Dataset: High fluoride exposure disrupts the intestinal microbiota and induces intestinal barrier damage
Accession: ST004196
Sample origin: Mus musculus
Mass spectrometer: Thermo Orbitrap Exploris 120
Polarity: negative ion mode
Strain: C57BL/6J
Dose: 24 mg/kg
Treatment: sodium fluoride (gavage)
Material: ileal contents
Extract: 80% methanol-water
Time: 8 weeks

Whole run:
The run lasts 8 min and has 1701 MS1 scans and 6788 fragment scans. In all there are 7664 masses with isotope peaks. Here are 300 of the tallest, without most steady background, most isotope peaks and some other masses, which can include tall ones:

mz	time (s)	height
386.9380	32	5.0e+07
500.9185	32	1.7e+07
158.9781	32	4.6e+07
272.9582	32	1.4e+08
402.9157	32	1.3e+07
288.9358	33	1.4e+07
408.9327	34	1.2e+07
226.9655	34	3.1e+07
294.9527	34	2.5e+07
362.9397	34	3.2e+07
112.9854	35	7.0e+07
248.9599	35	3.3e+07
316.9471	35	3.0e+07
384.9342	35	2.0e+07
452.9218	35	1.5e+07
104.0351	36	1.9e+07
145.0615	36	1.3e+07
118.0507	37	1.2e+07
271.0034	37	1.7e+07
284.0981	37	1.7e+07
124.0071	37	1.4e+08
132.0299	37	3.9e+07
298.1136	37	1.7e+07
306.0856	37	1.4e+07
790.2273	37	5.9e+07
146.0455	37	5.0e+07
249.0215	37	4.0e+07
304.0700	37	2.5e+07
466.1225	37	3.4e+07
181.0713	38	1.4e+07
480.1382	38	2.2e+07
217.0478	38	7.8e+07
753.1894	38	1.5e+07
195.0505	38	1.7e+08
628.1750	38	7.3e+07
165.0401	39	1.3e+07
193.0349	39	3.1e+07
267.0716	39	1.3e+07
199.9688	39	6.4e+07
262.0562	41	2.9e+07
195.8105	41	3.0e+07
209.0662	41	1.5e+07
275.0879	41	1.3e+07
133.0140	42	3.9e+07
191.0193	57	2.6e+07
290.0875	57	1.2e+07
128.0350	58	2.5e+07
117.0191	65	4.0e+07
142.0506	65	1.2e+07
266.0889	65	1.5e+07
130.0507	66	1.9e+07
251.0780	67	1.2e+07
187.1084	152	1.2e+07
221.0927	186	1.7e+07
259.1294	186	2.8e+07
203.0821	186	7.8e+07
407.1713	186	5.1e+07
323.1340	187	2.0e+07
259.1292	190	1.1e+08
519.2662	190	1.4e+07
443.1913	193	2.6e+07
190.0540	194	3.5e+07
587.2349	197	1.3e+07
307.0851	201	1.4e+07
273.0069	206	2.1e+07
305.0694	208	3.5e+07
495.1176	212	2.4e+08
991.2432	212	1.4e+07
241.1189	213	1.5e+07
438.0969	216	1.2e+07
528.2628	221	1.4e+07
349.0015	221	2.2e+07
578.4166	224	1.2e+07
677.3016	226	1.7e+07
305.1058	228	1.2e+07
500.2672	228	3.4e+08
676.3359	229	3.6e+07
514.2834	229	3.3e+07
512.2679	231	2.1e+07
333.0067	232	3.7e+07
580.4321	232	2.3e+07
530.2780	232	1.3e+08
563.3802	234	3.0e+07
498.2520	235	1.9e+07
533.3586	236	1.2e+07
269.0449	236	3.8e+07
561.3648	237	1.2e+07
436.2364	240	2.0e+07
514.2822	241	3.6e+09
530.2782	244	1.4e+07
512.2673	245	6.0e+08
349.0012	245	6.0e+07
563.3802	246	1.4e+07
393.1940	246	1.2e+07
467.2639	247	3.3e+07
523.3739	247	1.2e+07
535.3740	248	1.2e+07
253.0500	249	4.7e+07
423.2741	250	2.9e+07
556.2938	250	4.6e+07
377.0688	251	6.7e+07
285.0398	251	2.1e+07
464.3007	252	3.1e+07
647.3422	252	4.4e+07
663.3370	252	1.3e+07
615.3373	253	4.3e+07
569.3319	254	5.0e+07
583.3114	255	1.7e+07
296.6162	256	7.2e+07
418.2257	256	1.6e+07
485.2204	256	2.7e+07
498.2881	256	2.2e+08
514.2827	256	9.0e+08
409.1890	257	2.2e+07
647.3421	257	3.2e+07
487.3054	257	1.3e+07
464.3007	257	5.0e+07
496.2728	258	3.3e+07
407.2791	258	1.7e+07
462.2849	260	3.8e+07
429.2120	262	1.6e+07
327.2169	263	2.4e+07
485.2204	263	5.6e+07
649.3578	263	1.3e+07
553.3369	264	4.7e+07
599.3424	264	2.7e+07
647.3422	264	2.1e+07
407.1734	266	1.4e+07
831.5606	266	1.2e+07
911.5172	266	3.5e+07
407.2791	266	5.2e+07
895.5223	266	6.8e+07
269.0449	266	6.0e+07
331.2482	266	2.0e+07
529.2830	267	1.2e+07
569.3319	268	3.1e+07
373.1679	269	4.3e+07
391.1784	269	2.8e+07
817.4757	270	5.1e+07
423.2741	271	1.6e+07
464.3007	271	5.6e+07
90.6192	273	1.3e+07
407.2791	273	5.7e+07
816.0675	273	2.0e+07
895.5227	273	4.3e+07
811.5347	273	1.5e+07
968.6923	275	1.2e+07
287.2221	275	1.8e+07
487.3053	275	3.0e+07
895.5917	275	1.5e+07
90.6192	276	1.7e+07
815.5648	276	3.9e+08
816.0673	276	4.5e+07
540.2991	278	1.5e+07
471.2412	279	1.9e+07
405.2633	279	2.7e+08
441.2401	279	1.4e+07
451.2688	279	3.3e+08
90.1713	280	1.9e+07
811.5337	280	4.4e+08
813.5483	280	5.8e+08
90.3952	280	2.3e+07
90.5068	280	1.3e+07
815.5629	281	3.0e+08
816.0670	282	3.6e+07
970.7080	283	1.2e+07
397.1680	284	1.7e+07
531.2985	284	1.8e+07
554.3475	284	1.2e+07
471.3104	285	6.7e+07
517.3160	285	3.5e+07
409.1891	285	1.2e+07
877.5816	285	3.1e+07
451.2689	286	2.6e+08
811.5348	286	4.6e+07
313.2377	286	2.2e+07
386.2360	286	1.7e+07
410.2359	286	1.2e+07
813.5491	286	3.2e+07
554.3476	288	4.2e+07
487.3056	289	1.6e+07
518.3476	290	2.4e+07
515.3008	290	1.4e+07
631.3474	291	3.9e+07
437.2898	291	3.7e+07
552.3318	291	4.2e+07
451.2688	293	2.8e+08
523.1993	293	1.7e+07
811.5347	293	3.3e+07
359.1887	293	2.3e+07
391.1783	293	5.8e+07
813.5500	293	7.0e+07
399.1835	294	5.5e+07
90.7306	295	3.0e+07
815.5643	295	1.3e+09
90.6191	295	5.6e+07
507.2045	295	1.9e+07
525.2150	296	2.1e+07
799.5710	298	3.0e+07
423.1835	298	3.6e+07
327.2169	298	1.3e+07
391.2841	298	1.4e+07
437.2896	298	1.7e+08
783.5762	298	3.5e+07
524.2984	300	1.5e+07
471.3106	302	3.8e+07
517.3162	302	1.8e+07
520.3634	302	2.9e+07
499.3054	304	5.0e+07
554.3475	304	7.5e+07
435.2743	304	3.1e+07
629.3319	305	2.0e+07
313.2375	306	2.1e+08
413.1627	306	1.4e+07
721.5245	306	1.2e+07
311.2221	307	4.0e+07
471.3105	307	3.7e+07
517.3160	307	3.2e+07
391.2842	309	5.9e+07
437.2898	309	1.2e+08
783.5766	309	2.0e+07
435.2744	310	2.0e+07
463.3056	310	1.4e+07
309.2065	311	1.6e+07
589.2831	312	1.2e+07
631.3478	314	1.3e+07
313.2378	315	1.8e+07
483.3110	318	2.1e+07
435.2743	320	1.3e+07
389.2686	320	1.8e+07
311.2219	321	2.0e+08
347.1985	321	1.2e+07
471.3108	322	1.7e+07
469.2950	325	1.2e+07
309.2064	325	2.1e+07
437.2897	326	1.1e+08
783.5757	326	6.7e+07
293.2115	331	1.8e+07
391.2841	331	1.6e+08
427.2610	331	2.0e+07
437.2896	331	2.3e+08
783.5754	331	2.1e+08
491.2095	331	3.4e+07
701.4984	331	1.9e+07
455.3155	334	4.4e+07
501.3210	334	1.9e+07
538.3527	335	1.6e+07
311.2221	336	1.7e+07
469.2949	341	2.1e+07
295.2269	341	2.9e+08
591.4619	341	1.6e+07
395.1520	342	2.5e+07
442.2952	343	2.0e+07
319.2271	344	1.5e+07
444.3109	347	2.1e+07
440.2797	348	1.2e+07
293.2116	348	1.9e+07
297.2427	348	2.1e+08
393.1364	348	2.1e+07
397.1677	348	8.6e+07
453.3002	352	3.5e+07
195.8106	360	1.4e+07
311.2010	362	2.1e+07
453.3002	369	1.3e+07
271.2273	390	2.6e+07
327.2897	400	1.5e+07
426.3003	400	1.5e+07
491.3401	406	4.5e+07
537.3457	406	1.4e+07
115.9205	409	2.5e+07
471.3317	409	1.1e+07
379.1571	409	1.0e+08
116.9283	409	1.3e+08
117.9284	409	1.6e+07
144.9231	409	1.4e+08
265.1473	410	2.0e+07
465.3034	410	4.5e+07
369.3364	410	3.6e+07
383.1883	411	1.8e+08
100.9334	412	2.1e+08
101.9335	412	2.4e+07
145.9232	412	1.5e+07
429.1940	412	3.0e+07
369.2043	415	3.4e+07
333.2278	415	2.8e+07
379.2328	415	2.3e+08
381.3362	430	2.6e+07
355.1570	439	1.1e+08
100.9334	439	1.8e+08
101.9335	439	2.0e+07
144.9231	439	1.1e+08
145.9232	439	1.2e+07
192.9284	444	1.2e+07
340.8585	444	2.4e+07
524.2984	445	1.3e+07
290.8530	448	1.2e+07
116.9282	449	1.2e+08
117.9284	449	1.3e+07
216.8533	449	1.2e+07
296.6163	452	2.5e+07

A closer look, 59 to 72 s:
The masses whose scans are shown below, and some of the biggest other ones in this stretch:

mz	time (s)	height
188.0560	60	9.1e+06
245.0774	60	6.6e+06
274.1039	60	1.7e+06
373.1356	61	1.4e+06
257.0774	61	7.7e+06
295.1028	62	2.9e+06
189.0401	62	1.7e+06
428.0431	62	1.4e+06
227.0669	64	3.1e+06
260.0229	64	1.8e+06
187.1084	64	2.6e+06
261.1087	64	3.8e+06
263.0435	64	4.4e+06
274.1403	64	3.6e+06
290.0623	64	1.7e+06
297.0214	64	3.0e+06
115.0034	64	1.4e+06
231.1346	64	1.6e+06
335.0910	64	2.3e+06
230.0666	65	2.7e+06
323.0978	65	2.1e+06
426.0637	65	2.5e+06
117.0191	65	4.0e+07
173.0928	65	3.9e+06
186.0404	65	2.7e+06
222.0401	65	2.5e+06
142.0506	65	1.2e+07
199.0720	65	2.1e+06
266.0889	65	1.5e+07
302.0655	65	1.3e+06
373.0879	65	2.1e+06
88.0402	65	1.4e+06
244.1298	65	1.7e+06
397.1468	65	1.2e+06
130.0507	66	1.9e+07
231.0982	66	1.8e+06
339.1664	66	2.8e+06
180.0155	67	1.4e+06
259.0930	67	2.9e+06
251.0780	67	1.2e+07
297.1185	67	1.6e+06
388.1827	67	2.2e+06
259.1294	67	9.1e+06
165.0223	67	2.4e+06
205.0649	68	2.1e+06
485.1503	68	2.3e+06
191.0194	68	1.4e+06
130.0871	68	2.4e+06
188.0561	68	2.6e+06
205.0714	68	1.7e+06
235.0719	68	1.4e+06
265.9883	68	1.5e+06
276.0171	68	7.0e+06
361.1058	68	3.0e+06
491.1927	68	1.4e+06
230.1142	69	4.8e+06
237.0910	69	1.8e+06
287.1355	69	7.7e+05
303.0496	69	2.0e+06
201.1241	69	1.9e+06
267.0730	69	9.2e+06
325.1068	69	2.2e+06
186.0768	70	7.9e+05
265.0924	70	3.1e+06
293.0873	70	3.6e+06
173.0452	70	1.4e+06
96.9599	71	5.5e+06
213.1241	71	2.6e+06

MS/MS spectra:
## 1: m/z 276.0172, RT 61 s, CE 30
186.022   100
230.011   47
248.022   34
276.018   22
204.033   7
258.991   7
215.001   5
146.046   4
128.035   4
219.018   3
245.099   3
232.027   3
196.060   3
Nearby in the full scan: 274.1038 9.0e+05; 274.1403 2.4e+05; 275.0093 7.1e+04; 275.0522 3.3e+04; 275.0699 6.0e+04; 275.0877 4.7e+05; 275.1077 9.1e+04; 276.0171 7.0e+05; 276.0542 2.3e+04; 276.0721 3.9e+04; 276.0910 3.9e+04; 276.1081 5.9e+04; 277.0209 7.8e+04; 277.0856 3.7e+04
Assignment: Ion formula probably C9H10NO7S-. Estimated probability 0.67.
Annotated peaks:
- 276.018 C9H10NO7S- (precursor)
- 258.991 C9H7O7S-
- 230.011 C8H8NO5S-
- 215.001 C8H7O5S-
- 204.033 C7H10NO4S-
- 186.022 C7H8NO3S-
- 146.046 C5H8NO4-
- 128.035 C5H6NO3-

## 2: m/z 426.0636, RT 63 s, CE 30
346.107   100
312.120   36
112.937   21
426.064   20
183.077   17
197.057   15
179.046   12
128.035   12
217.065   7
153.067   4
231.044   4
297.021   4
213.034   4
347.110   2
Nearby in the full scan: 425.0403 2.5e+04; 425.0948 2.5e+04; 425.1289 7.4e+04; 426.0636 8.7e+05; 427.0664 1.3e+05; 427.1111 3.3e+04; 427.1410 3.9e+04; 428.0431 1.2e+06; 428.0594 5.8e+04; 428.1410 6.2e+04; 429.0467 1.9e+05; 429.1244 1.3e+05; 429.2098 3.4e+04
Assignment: Losses from the precursor: SO3 to 346.107. Candidate ion formulas, none certain: C13H20N3O9S2- 0.81. The first would be C13H21N3O9S2 as [M-H]-. If C13H20N3O9S2-: assigned ions: 346.107 C13H20N3O6S-, 312.120 C13H18N3O6-, 297.021 C8H13N2O6S2-, 231.044 C8H11N2O4S-, 217.065 C8H13N2O3S-, 197.057 C8H9N2O4-, 183.077 C8H11N2O3-, 179.046 C8H7N2O3-, 153.067 C7H9N2O2-, 128.035 C5H6NO3-, 112.937 HO3S2-.

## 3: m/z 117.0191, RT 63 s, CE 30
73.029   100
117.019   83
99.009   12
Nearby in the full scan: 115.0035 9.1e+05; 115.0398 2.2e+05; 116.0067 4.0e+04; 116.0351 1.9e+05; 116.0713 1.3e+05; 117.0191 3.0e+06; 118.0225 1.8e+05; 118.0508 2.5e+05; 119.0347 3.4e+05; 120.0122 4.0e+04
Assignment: Composition C4H5O4-; not identified further. Estimated probability 1.00.
Annotated peaks:
- 117.019 C4H5O4- (precursor)
- 99.009 C4H3O3-
- 73.029 C3H5O2-

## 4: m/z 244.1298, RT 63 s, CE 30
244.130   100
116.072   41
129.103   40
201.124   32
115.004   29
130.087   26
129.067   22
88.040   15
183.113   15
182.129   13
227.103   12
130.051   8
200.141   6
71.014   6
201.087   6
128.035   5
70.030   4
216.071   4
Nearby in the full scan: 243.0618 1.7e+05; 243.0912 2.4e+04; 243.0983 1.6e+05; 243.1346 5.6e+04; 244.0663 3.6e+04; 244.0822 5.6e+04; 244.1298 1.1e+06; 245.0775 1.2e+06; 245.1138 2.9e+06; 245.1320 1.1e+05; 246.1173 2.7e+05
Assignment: Composition C10H18N3O4-; not identified further. Estimated probability 1.00.
Annotated peaks:
- 244.130 C10H18N3O4- (precursor)
- 227.103 C10H15N2O4-
- 201.124 C9H17N2O3-
- 201.087 C8H13N2O4-
- 183.113 C9H15N2O2-
- 182.129 C9H16N3O-
- 130.087 C6H12NO2-
- 130.051 C5H8NO3-
- 129.103 C6H13N2O-
- 129.067 C5H9N2O2-
- 128.035 C5H6NO3-
- 116.072 C5H10NO2-
- 115.004 C4H3O4-
- 88.040 C3H6NO2-
- 71.014 C3H3O2-
- 70.030 C3H4NO-

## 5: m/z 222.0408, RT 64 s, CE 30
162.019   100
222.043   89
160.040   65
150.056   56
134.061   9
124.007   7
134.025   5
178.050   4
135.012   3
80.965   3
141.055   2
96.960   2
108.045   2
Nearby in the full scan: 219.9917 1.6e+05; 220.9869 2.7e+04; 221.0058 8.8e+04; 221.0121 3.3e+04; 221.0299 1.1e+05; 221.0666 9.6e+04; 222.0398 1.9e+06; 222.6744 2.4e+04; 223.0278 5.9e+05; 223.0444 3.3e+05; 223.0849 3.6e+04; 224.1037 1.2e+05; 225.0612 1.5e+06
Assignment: Losses from the precursor: C2H4O2 to 162.019. Candidate ion formulas, none certain: C10H8NO5- 0.80. The first would be C10H9NO5 as [M-H]-. If C10H8NO5-: fragment formulas: 178.050 C9H8NO3-, 160.040 C9H6NO2-, 150.056 C8H8NO2-, 134.061 C8H8NO-, 134.025 C7H4NO2-. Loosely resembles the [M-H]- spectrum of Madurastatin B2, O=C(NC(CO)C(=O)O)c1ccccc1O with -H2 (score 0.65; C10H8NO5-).

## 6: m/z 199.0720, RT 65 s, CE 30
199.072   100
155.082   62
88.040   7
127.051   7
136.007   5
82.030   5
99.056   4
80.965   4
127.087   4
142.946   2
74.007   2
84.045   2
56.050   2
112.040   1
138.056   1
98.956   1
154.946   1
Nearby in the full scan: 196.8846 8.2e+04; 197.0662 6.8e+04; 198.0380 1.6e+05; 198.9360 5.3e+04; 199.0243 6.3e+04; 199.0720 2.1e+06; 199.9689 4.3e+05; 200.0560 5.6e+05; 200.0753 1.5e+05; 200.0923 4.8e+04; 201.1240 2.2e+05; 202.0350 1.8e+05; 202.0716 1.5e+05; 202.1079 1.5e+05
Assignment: [M-H]- of C8H12N2O4; probably 2-[[(2S)-5-oxopyrrolidine-2-carbonyl]amino]propanoic acid, CC(NC(=O)C1CCC(=O)N1)C(=O)O or a near isomer. Estimated probability 0.70.
Annotated peaks:
- 199.072 C8H11N2O4- (precursor)
- 155.082 C7H11N2O2-
- 127.087 C6H11N2O-
- 127.051 C5H7N2O2-
- 99.056 C4H7N2O-
- 88.040 C3H6NO2-
- 82.030 C4H4NO-

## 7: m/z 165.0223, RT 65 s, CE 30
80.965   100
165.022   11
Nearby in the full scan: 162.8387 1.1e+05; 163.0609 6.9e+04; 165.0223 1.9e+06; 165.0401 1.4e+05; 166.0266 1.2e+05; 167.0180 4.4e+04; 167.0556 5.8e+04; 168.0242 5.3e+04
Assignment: C5H9O4S-; most likely C5H10O4S as [M-H]-. No structure assigned. Estimated probability 0.86.
Annotated peaks:
- 165.022 C5H9O4S- (precursor)
- 80.965 HO3S-

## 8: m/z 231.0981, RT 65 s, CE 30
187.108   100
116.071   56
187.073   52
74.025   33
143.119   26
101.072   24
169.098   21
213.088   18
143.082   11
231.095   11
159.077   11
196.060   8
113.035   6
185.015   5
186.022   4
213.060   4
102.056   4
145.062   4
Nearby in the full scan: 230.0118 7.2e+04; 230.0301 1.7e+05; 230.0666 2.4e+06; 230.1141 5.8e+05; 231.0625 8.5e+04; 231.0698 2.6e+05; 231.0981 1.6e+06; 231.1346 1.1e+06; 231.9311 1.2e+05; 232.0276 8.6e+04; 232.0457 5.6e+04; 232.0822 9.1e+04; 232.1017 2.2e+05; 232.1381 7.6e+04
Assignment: Tentatively Aspartyl-Valine, CC(C)C(NC(=O)C(N)CC(=O)O)C(=O)O or a related isomer (C9H16N2O5, [M-H]-). Estimated probability 0.70. Class: Carboxylic acids and derivatives.
Annotated peaks:
- 213.088 C9H13N2O4-
- 196.060 C9H10NO4-
- 187.108 C8H15N2O3-
- 187.073 C7H11N2O4-
- 169.098 C8H13N2O2-
- 159.077 C6H11N2O3-
- 143.119 C7H15N2O-
- 143.082 C6H11N2O2-
- 116.071 C5H10NO2-
- 113.035 C4H5N2O2-
- 101.072 C4H9N2O-
- 74.025 C2H4NO2-

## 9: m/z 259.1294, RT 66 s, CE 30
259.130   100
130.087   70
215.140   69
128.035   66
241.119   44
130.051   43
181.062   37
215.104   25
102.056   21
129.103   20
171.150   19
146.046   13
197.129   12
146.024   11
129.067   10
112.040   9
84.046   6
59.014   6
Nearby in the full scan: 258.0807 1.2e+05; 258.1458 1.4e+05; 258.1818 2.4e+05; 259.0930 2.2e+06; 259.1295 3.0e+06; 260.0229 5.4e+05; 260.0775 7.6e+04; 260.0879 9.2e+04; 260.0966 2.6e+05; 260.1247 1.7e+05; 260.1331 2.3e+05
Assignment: Tentatively Leu-Glu, CC(C)CC(N)C(=O)NC(CCC(=O)O)C(=O)O or a related isomer (C11H20N2O5, [M-H]-). Estimated probability 0.66.
Annotated peaks:
- 259.130 C11H19N2O5- (precursor)
- 241.119 C11H17N2O4-
- 215.140 C10H19N2O3-
- 215.104 C9H15N2O4-
- 197.129 C10H17N2O2-
- 181.062 C8H9N2O3-
- 171.150 C9H19N2O-
- 146.046 C5H8NO4-
- 130.087 C6H12NO2-
- 130.051 C5H8NO3-
- 129.103 C6H13N2O-
- 129.067 C5H9N2O2-
- 128.035 C5H6NO3-
- 112.040 C5H6NO2-
- 102.056 C4H8NO2-
- 84.046 C4H6NO-
- 59.014 C2H3O2-
Chance of each structure for C11H20N2O5 [M-H]-:
- Leu-Glu, CC(C)CC(N)C(=O)NC(CCC(=O)O)C(=O)O 0.10
- Isoleucylglutamate, CCC(C)C(N)C(=O)NC(CCC(=O)O)C(=O)O 0.07
- something else 0.83

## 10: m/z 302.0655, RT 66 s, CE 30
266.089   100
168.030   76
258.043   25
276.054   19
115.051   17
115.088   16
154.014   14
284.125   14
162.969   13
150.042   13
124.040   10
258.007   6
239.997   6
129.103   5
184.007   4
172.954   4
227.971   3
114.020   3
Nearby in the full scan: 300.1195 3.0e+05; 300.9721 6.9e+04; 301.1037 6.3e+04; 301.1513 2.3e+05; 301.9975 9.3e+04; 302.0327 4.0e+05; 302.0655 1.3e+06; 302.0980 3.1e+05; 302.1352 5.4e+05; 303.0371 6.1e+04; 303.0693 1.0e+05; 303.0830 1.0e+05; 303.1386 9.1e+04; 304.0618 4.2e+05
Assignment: [M+Cl]- of C10H13N5O4; best candidate, uncertain: 2'-Deoxyguanosine, N=c1nc(O)c2ncn(C3CC(O)C(CO)O3)c2[nH]1. Estimated probability 0.62. The spectrum may be mixed.
Annotated peaks:
- 266.089 C10H12N5O4-
- 150.042 C5H4N5O-
- 115.088 C5H11N2O-
- 115.051 C4H7N2O2-
Chance of each structure for C10H13N5O4 [M+Cl]-:
- 2'-Deoxyguanosine, N=c1nc(O)c2ncn(C3CC(O)C(CO)O3)c2[nH]1 0.62
- Nc1nc(=O)[nH]c2c1ncn2C1CC(O)C(CO)O1 0.04
- Nc1nc2nn(C3CC(O)C(CO)O3)cc2c(=O)[nH]1 0.03
- something else 0.31

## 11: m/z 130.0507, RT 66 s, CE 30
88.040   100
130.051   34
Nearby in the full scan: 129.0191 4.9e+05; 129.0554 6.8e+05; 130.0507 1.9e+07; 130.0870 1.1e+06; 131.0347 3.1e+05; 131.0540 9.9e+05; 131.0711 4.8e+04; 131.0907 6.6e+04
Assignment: C5H8NO3-; most likely C5H9NO3 as [M-H]-. No structure assigned. This scan alone may not settle the call. Estimated probability 0.81.
Annotated peaks:
- 130.051 C5H8NO3- (precursor)
- 88.040 C3H6NO2-
Chance of each structure for C5H9NO3 [M-H]-:
- N-acetylalanine, CC(=O)NC(C)C(=O)O 0.37
- 2-(1-hydroxyethenylamino)propanoic acid, C=C(O)NC(C)C(=O)O 0.10
- N-Acetyl-beta-alanine, CC(=O)NCCC(=O)O 0.09
- something else 0.44

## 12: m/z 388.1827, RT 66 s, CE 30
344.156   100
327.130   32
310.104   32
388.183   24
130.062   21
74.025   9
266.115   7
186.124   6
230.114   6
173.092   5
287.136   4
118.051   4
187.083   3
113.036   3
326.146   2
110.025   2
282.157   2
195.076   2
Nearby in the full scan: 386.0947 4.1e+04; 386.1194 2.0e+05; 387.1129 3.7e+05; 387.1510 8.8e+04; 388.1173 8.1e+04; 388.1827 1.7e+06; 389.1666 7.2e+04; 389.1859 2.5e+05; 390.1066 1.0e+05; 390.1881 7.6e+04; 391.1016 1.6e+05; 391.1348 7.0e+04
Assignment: Ion formula probably C15H26N5O7-. Estimated probability 0.75.
Annotated peaks:
- 388.183 C15H26N5O7- (precursor)
- 344.156 C13H22N5O6-
- 327.130 C13H19N4O6-
- 310.104 C13H16N3O6-
- 287.136 C11H19N4O5-
- 230.114 C9H16N3O4-
- 186.124 C8H16N3O2-
- 173.092 C7H13N2O3-
- 130.062 C4H8N3O2-
- 74.025 C2H4NO2-

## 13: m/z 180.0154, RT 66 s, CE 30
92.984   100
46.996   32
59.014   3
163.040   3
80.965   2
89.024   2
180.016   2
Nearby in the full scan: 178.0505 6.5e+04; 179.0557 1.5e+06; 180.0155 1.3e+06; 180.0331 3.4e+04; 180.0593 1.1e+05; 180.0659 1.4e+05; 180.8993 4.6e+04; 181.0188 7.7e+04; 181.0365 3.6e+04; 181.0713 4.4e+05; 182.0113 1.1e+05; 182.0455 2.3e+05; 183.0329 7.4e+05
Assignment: C5H10NO2S2-; most likely C5H11NO2S2 as [M-H]-. No structure assigned. Estimated probability 0.76. Class: Carboxylic acids and derivatives.
Annotated peaks:
- 180.016 C5H10NO2S2- (precursor)
- 92.984 C2H5S2-
- 46.996 CH3S-
Chance of each structure for C5H11NO2S2 [M-H]-:
- CSCSCC(N)C(=O)O 0.20
- 2-amino-3-(ethyldisulfanyl)propanoic acid, CCSSCC(N)C(=O)O 0.03
- something else 0.77

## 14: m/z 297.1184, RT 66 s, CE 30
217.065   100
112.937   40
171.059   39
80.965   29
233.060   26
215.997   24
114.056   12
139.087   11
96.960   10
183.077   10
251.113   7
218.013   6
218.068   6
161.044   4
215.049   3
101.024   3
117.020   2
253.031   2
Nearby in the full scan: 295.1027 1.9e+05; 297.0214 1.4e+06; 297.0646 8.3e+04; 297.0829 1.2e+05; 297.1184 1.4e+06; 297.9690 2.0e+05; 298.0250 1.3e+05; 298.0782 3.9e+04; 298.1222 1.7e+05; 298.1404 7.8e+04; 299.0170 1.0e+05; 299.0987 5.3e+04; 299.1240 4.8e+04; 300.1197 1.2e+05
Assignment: Ion formula probably C11H21O9-. Some main peaks are unassigned, so the spectrum may be mixed. The spectrum may be mixed.

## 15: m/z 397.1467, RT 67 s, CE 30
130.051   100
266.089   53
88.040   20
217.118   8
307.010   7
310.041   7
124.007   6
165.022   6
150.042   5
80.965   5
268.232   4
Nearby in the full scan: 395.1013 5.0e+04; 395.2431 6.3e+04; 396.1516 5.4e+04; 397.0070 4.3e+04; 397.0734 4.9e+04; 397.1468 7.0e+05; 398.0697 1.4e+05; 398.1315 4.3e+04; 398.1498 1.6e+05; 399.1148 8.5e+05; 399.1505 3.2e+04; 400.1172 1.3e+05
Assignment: Low-mass fragments fit 130.051 C5H8NO3-, 88.040 C3H6NO2-.

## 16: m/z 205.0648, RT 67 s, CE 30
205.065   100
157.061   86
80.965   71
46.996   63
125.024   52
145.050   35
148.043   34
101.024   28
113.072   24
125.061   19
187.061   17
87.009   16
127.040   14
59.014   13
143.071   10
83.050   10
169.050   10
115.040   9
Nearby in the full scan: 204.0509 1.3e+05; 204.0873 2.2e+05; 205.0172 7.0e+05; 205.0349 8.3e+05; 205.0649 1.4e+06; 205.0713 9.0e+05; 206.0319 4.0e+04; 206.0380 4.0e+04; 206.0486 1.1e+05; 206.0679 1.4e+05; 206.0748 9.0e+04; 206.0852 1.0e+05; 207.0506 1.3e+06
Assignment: [M-H]- of C7H14N2O3S; probably Glycylmethionine, CSCCC(NC(=O)CN)C(=O)O or a near isomer. Estimated probability 0.76. Class: Carboxylic acids and derivatives. The spectrum may be mixed.
Annotated peaks:
- 205.065 C7H13N2O3S- (precursor)
- 157.061 C6H9N2O3-
- 148.043 C5H10NO2S-
- 143.071 C7H11O3-
- 127.040 C6H7O3-
- 125.061 C7H9O2-
- 125.024 C6H5O3-
- 115.040 C5H7O3-
- 113.072 C5H9N2O-
- 101.024 C4H5O3-
- 87.009 C3H3O3-
- 83.050 C5H7O-
- 80.965 HO3S-
- 59.014 C2H3O2-
- 46.996 CH3S-

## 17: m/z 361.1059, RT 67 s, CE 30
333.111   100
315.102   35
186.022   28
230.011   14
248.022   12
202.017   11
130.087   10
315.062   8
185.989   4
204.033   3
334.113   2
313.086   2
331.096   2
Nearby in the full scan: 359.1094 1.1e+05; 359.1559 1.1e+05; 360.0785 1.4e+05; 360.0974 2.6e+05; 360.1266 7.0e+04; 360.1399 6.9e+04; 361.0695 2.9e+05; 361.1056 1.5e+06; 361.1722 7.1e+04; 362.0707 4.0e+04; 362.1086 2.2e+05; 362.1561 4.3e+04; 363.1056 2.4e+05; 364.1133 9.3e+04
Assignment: Losses from the precursor: CO to 333.111, CH2O2 to 315.102. Low-mass fragments fit 130.087 C6H12NO2-.

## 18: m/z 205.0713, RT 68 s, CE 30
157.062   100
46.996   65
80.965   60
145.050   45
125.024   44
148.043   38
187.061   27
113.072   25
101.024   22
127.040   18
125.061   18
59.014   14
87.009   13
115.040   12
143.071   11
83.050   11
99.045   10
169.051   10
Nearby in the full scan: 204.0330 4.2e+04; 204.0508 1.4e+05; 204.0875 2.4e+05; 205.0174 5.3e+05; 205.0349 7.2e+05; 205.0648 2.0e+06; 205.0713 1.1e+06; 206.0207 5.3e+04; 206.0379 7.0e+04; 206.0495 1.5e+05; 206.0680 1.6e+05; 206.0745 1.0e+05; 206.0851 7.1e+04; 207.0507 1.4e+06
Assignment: Losses from the precursor: C2H4O2 to 145.050. Low-mass fragments fit 157.062 C6H9N2O3-, 145.050 C6H9O4-, 143.071 C7H11O3-, 127.040 C6H7O3-, 125.061 C7H9O2-, 115.040 C5H7O3-, 113.072 C5H9N2O-, 101.024 C4H5O3-, 99.045 C5H7O2-, 87.009 C3H3O3-, 83.050 C5H7O-, 59.014 C2H3O2-. The spectrum may be mixed.

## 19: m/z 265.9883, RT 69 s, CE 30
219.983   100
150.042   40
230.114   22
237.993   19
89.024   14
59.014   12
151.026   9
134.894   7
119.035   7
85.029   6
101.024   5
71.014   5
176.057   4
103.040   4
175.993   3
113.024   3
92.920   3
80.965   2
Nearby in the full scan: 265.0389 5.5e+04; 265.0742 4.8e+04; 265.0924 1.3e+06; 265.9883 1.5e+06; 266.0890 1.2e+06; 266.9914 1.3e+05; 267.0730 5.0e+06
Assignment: Losses from the precursor: CO to 237.993, CH2O2 to 219.983. Low-mass fragments fit 59.014 C2H3O2-.

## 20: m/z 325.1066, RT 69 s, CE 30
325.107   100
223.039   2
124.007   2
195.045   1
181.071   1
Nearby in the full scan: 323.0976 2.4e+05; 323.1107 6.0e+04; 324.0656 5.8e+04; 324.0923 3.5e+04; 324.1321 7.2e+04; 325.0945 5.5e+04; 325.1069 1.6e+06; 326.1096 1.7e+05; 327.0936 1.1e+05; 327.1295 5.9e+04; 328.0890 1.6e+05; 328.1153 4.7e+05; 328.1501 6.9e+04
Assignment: [M-H]- of C11H22N2O7S, probably CC(C)(CO)C(O)C(=O)NCCC(=O)NCCS(=O)(=O)O. Estimated probability 0.78. Class: Carboxylic acids and derivatives.
Annotated peaks:
- 325.107 C11H21N2O7S- (precursor)
- 223.039 C6H11N2O5S- from *C(=O)NCCC(=O)NCCS(=O)(=O)O
- 195.045 C5H11N2O4S- from *NCCC(=O)NCCS(=O)(=O)O
- 181.071 C6H13O6-
- 124.007 C2H6NO3S- taurine
Chance of each structure for C11H22N2O7S [M-H]-:
- CC(C)(CO)C(O)C(=O)NCCC(=O)NCCS(=O)(=O)O 0.78
- something else 0.22

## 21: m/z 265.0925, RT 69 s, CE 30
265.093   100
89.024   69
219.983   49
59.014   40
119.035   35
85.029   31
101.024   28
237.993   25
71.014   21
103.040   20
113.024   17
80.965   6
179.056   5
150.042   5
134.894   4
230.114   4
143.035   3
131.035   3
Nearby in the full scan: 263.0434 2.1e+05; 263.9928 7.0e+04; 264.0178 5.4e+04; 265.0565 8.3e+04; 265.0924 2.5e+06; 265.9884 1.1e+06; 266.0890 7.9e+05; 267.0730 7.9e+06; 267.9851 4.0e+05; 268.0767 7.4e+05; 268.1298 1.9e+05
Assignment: C10H17O8-; most likely C10H18O8 as [M-H]-. No structure assigned. Estimated probability 0.99.
Annotated peaks:
- 265.093 C10H17O8- (precursor)
- 179.056 C6H11O6-
- 143.035 C6H7O4-
- 119.035 C4H7O4-
- 113.024 C5H5O3-
- 103.040 C4H7O3-
- 101.024 C4H5O3-
- 89.024 C3H5O3-
- 85.029 C4H5O2-
- 71.014 C3H3O2-
- 59.014 C2H3O2-

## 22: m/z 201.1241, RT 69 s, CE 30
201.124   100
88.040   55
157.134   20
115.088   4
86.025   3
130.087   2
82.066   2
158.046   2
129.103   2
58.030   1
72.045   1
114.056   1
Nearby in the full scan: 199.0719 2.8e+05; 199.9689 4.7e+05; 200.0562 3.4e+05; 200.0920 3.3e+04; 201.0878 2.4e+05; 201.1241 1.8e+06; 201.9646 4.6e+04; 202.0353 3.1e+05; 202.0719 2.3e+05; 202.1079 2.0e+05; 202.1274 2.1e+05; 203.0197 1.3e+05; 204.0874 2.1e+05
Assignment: Composition C9H17N2O3-; not identified further. Estimated probability 1.00.
Annotated peaks:
- 201.124 C9H17N2O3- (precursor)
- 157.134 C8H17N2O-
- 130.087 C6H12NO2-
- 115.088 C5H11N2O-
- 88.040 C3H6NO2-
- 86.025 C3H4NO2-

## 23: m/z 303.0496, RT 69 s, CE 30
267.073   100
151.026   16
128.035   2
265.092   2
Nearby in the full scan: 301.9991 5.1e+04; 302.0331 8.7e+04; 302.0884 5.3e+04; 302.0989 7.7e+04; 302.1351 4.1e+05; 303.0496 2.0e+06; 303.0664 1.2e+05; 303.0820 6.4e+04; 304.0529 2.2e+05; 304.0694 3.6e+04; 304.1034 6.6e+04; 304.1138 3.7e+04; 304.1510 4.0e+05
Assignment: C10H12ClN4O5-; most likely C10H12N4O5 as [M+Cl]-. No structure assigned. Estimated probability 0.98.
Annotated peaks:
- 267.073 C10H11N4O5-
- 151.026 C5H3N4O2-
Chance of each structure for C10H12N4O5 [M+Cl]-:
- O=c1[nH]c(=O)c2ncn(C3CC(O)C(CO)O3)c2[nH]1 0.18
- O=c1[nH]c(=O)n(C2CC(O)C(CO)O2)c2nc[nH]c12 0.09
- xanthosine, O=c1nc(O)c2c(ncn2C2CC(O)C(CO)O2)[nH]1 0.06
- O=c1c2ncn(C3CC(O)C(CO)O3)c2ncn1O 0.04
- O=c1[nH]c2ncn(C3CC(O)C(CO)O3)c(=O)c2[nH]1 0.04
- something else 0.59

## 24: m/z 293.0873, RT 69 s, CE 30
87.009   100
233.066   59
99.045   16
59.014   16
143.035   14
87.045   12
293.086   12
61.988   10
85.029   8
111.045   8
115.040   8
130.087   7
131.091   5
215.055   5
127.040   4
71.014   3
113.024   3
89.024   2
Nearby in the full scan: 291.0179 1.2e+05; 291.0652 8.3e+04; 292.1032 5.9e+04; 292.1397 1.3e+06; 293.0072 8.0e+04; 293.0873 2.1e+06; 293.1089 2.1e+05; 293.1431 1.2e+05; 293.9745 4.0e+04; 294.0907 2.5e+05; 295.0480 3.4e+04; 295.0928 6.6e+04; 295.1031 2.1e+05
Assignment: Composition C11H17O9-; not identified further. Estimated probability 1.00.
Annotated peaks:
- 293.086 C11H17O9- (precursor)
- 233.066 C9H13O7-
- 215.055 C9H11O6-
- 143.035 C6H7O4-
- 115.040 C5H7O3-
- 111.045 C6H7O2-
- 99.045 C5H7O2-
- 87.045 C4H7O2-
- 87.009 C3H3O3-
- 85.029 C4H5O2-
- 59.014 C2H3O2-

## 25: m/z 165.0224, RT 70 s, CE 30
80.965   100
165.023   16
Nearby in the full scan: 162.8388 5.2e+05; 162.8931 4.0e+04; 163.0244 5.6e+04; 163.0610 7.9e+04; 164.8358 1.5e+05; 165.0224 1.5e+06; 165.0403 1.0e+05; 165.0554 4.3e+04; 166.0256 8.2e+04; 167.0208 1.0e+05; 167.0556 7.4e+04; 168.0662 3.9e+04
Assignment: C5H9O4S-; most likely C5H10O4S as [M-H]-. No structure assigned. Estimated probability 0.86.
Annotated peaks:
- 165.023 C5H9O4S- (precursor)
- 80.965 HO3S-

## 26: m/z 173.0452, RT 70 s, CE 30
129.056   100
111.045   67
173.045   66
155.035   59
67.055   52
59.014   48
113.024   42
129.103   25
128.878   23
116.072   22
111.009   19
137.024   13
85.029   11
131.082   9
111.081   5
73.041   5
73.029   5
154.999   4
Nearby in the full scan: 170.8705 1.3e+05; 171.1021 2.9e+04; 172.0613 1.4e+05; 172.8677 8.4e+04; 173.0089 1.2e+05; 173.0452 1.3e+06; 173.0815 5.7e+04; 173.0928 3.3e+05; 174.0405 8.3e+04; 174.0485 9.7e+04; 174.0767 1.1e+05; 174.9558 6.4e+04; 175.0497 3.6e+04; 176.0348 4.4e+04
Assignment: Composition C7H9O5-; not identified further. Estimated probability 1.00.
Annotated peaks:
- 173.045 C7H9O5- (precursor)
- 155.035 C7H7O4-
- 137.024 C7H5O3-
- 129.056 C6H9O3-
- 113.024 C5H5O3-
- 111.045 C6H7O2-
- 111.009 C5H3O3-
- 85.029 C4H5O2-
- 73.029 C3H5O2-
- 67.055 C5H7-
- 59.014 C2H3O2-

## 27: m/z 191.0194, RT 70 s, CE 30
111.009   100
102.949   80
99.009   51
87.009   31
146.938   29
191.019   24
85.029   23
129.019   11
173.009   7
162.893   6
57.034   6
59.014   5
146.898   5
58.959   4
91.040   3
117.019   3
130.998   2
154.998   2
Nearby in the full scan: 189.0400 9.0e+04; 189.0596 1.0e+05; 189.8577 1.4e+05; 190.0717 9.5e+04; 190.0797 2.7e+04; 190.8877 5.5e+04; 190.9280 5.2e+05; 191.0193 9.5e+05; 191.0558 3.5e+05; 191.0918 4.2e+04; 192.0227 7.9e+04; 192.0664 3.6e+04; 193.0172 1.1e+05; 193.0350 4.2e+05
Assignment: Composition C6H7O7-; not identified further. Estimated probability 1.00.
Annotated peaks:
- 191.019 C6H7O7- (precursor)
- 173.009 C6H5O6-
- 129.019 C5H5O4-
- 111.009 C5H3O3-
- 99.009 C4H3O3-
- 87.009 C3H3O3-
- 85.029 C4H5O2-
- 59.014 C2H3O2-
- 57.034 C3H5O-

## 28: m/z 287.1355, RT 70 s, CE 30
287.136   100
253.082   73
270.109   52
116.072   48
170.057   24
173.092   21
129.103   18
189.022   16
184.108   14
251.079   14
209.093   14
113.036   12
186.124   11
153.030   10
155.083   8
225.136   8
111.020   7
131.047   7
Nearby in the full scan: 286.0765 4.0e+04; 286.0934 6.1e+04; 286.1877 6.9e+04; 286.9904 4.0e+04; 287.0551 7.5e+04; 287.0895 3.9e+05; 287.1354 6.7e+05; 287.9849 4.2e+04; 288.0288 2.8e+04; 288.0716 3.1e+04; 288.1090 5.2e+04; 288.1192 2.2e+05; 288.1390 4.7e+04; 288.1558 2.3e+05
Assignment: C11H19N4O5-; most likely C11H20N4O5 as [M-H]-. No structure assigned. Estimated probability 0.97.
Annotated peaks:
- 287.136 C11H19N4O5- (precursor)
- 270.109 C11H16N3O5-
- 225.136 C10H17N4O2-
- 209.093 C10H13N2O3-
- 186.124 C8H16N3O2-
- 184.108 C8H14N3O2-
- 173.092 C7H13N2O3-
- 170.057 C6H8N3O3-
- 155.083 C7H11N2O2-
- 153.030 C6H5N2O3-
- 131.047 C4H7N2O3-
- 129.103 C6H13N2O-
- 116.072 C5H10NO2-
- 113.036 C4H5N2O2-
- 111.020 C4H3N2O2-
Chance of each structure for C11H20N4O5 [M-H]-:
- Asn-Gly-Val, CC(C)C(NC(=O)CNC(=O)C(N)CC(N)=O)C(=O)O 0.48
- something else 0.52

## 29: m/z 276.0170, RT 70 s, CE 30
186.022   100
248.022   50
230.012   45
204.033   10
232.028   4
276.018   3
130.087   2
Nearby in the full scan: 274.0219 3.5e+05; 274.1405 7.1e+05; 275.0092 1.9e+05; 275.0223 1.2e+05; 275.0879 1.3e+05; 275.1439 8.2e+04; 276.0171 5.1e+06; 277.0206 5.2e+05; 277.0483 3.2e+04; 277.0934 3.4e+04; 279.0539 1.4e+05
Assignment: Ion formula probably C9H10NO7S-. Estimated probability 0.67.
Annotated peaks:
- 276.018 C9H10NO7S- (precursor)
- 248.022 C8H10NO6S-
- 232.028 C8H10NO5S-
- 230.012 C8H8NO5S-
- 204.033 C7H10NO4S-
- 186.022 C7H8NO3S-

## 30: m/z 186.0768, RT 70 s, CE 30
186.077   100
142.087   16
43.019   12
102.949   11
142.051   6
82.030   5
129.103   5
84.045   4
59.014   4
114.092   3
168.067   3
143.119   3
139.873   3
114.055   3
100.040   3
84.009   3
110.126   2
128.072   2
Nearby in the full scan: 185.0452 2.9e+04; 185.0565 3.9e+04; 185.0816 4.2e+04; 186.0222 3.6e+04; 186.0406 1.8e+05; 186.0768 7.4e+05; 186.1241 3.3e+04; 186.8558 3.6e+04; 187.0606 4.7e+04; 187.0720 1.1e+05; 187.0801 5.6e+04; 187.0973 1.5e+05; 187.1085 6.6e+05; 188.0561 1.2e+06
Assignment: C8H12NO4-; most likely C8H13NO4 as [M-H]-. No structure assigned. Estimated probability 0.83.
Annotated peaks:
- 186.077 C8H12NO4- (precursor)
- 168.067 C8H10NO3-
- 142.087 C7H12NO2-
- 142.051 C6H8NO3-
- 128.072 C6H10NO2-
- 114.092 C6H12NO-
- 114.055 C5H8NO2-
- 100.040 C4H6NO2-
- 84.045 C4H6NO-
- 84.009 C3H2NO2-
- 82.030 C4H4NO-
- 59.014 C2H3O2-
- 43.019 C2H3O-

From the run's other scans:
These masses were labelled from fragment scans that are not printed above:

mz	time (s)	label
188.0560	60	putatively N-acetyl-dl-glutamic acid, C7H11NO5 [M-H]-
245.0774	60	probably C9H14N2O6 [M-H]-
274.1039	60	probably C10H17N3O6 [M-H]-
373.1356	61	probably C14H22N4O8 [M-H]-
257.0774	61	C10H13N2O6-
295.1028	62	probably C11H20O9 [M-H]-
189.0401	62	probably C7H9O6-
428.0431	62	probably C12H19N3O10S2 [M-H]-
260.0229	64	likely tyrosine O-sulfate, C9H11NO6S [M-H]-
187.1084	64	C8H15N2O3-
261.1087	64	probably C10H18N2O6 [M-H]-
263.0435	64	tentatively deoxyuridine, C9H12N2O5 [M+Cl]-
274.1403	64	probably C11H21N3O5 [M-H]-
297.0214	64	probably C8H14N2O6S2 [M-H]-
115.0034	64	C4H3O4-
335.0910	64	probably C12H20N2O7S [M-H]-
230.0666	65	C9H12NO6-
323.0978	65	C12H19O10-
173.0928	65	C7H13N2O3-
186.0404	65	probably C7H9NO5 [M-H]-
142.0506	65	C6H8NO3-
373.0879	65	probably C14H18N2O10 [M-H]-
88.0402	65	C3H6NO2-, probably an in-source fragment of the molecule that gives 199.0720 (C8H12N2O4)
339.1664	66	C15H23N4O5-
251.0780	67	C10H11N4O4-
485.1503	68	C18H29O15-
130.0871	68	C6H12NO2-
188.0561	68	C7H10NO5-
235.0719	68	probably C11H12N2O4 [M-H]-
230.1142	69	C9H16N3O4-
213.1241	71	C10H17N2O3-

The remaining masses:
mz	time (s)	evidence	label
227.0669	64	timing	probably [M-H]- of the molecule that gives 263.0435 (tentatively deoxyuridine)
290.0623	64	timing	probably [M+NO3]- of the molecule that gives 263.0435 (tentatively deoxyuridine)
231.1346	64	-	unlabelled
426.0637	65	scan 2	unlabelled
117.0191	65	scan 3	C4H5O4-
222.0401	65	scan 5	unlabelled
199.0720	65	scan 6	likely 2-[[(2S)-5-oxopyrrolidine-2-carbonyl]amino]propanoic acid or an isomer, C8H12N2O4 [M-H]-
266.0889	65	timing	probably [M-H]- of the molecule that gives 302.0655 (tentatively 2'-Deoxyguanosine)
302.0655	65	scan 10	tentatively 2'-Deoxyguanosine, C10H13N5O4 [M+Cl]- (the spectrum may be mixed)
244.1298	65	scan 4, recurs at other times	C10H18N3O4- (perhaps background, or a peak's tail)
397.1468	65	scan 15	unlabelled
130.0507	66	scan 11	probably C5H9NO3 [M-H]-
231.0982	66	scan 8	tentatively Aspartyl-Valine or an isomer, C9H16N2O5 [M-H]-
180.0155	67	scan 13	probably C5H11NO2S2 [M-H]-
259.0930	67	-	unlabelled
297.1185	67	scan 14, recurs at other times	tentatively C11H21O9- (the spectrum may be mixed) (perhaps background, or a peak's tail)
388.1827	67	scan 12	tentatively C15H26N5O7-
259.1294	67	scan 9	tentatively Leu-Glu or an isomer, C11H20N2O5 [M-H]-
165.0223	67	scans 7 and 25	probably C5H10O4S [M-H]-
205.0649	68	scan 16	likely Glycylmethionine or an isomer, C7H14N2O3S [M-H]- (the spectrum may be mixed)
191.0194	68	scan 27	C6H7O7-
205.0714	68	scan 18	unlabelled
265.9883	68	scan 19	unlabelled
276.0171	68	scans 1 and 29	tentatively C9H10NO7S-
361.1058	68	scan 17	unlabelled
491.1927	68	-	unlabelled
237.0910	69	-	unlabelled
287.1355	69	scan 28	probably C11H20N4O5 [M-H]-
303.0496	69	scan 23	probably C10H12N4O5 [M+Cl]-
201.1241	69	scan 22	C9H17N2O3-
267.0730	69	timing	probably [M-H]- of the molecule that gives 303.0496 (C10H12N4O5)
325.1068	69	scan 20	likely CC(C)(CO)C(O)C(=O)NCCC(=O)NCCS(=O)(=O)O, C11H22N2O7S [M-H]-
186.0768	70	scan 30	probably C8H13NO4 [M-H]-
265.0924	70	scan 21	probably C10H18O8 [M-H]-
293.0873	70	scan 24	C11H17O9-
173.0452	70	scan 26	C7H9O5-
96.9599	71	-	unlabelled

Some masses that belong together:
- At 64 s, 3 masses probably come from one molecule, tentatively deoxyuridine (C9H12N2O5): 263.0435 [M+Cl]-, 227.0669 [M-H]- and 290.0623 [M+NO3]-.
- At 65 s, 2 masses probably come from one molecule, likely 2-[[(2S)-5-oxopyrrolidine-2-carbonyl]amino]propanoic acid or an isomer (C8H12N2O4): 199.0720 [M-H]- and 88.0402 fragment.
- At 65 s, 2 masses probably come from one molecule, tentatively 2'-Deoxyguanosine (C10H13N5O4): 302.0655 [M+Cl]- and 266.0889 [M-H]-.
- At 69 s, 2 masses probably come from one molecule, C10H12N4O5: 303.0496 [M+Cl]- and 267.0730 [M-H]-.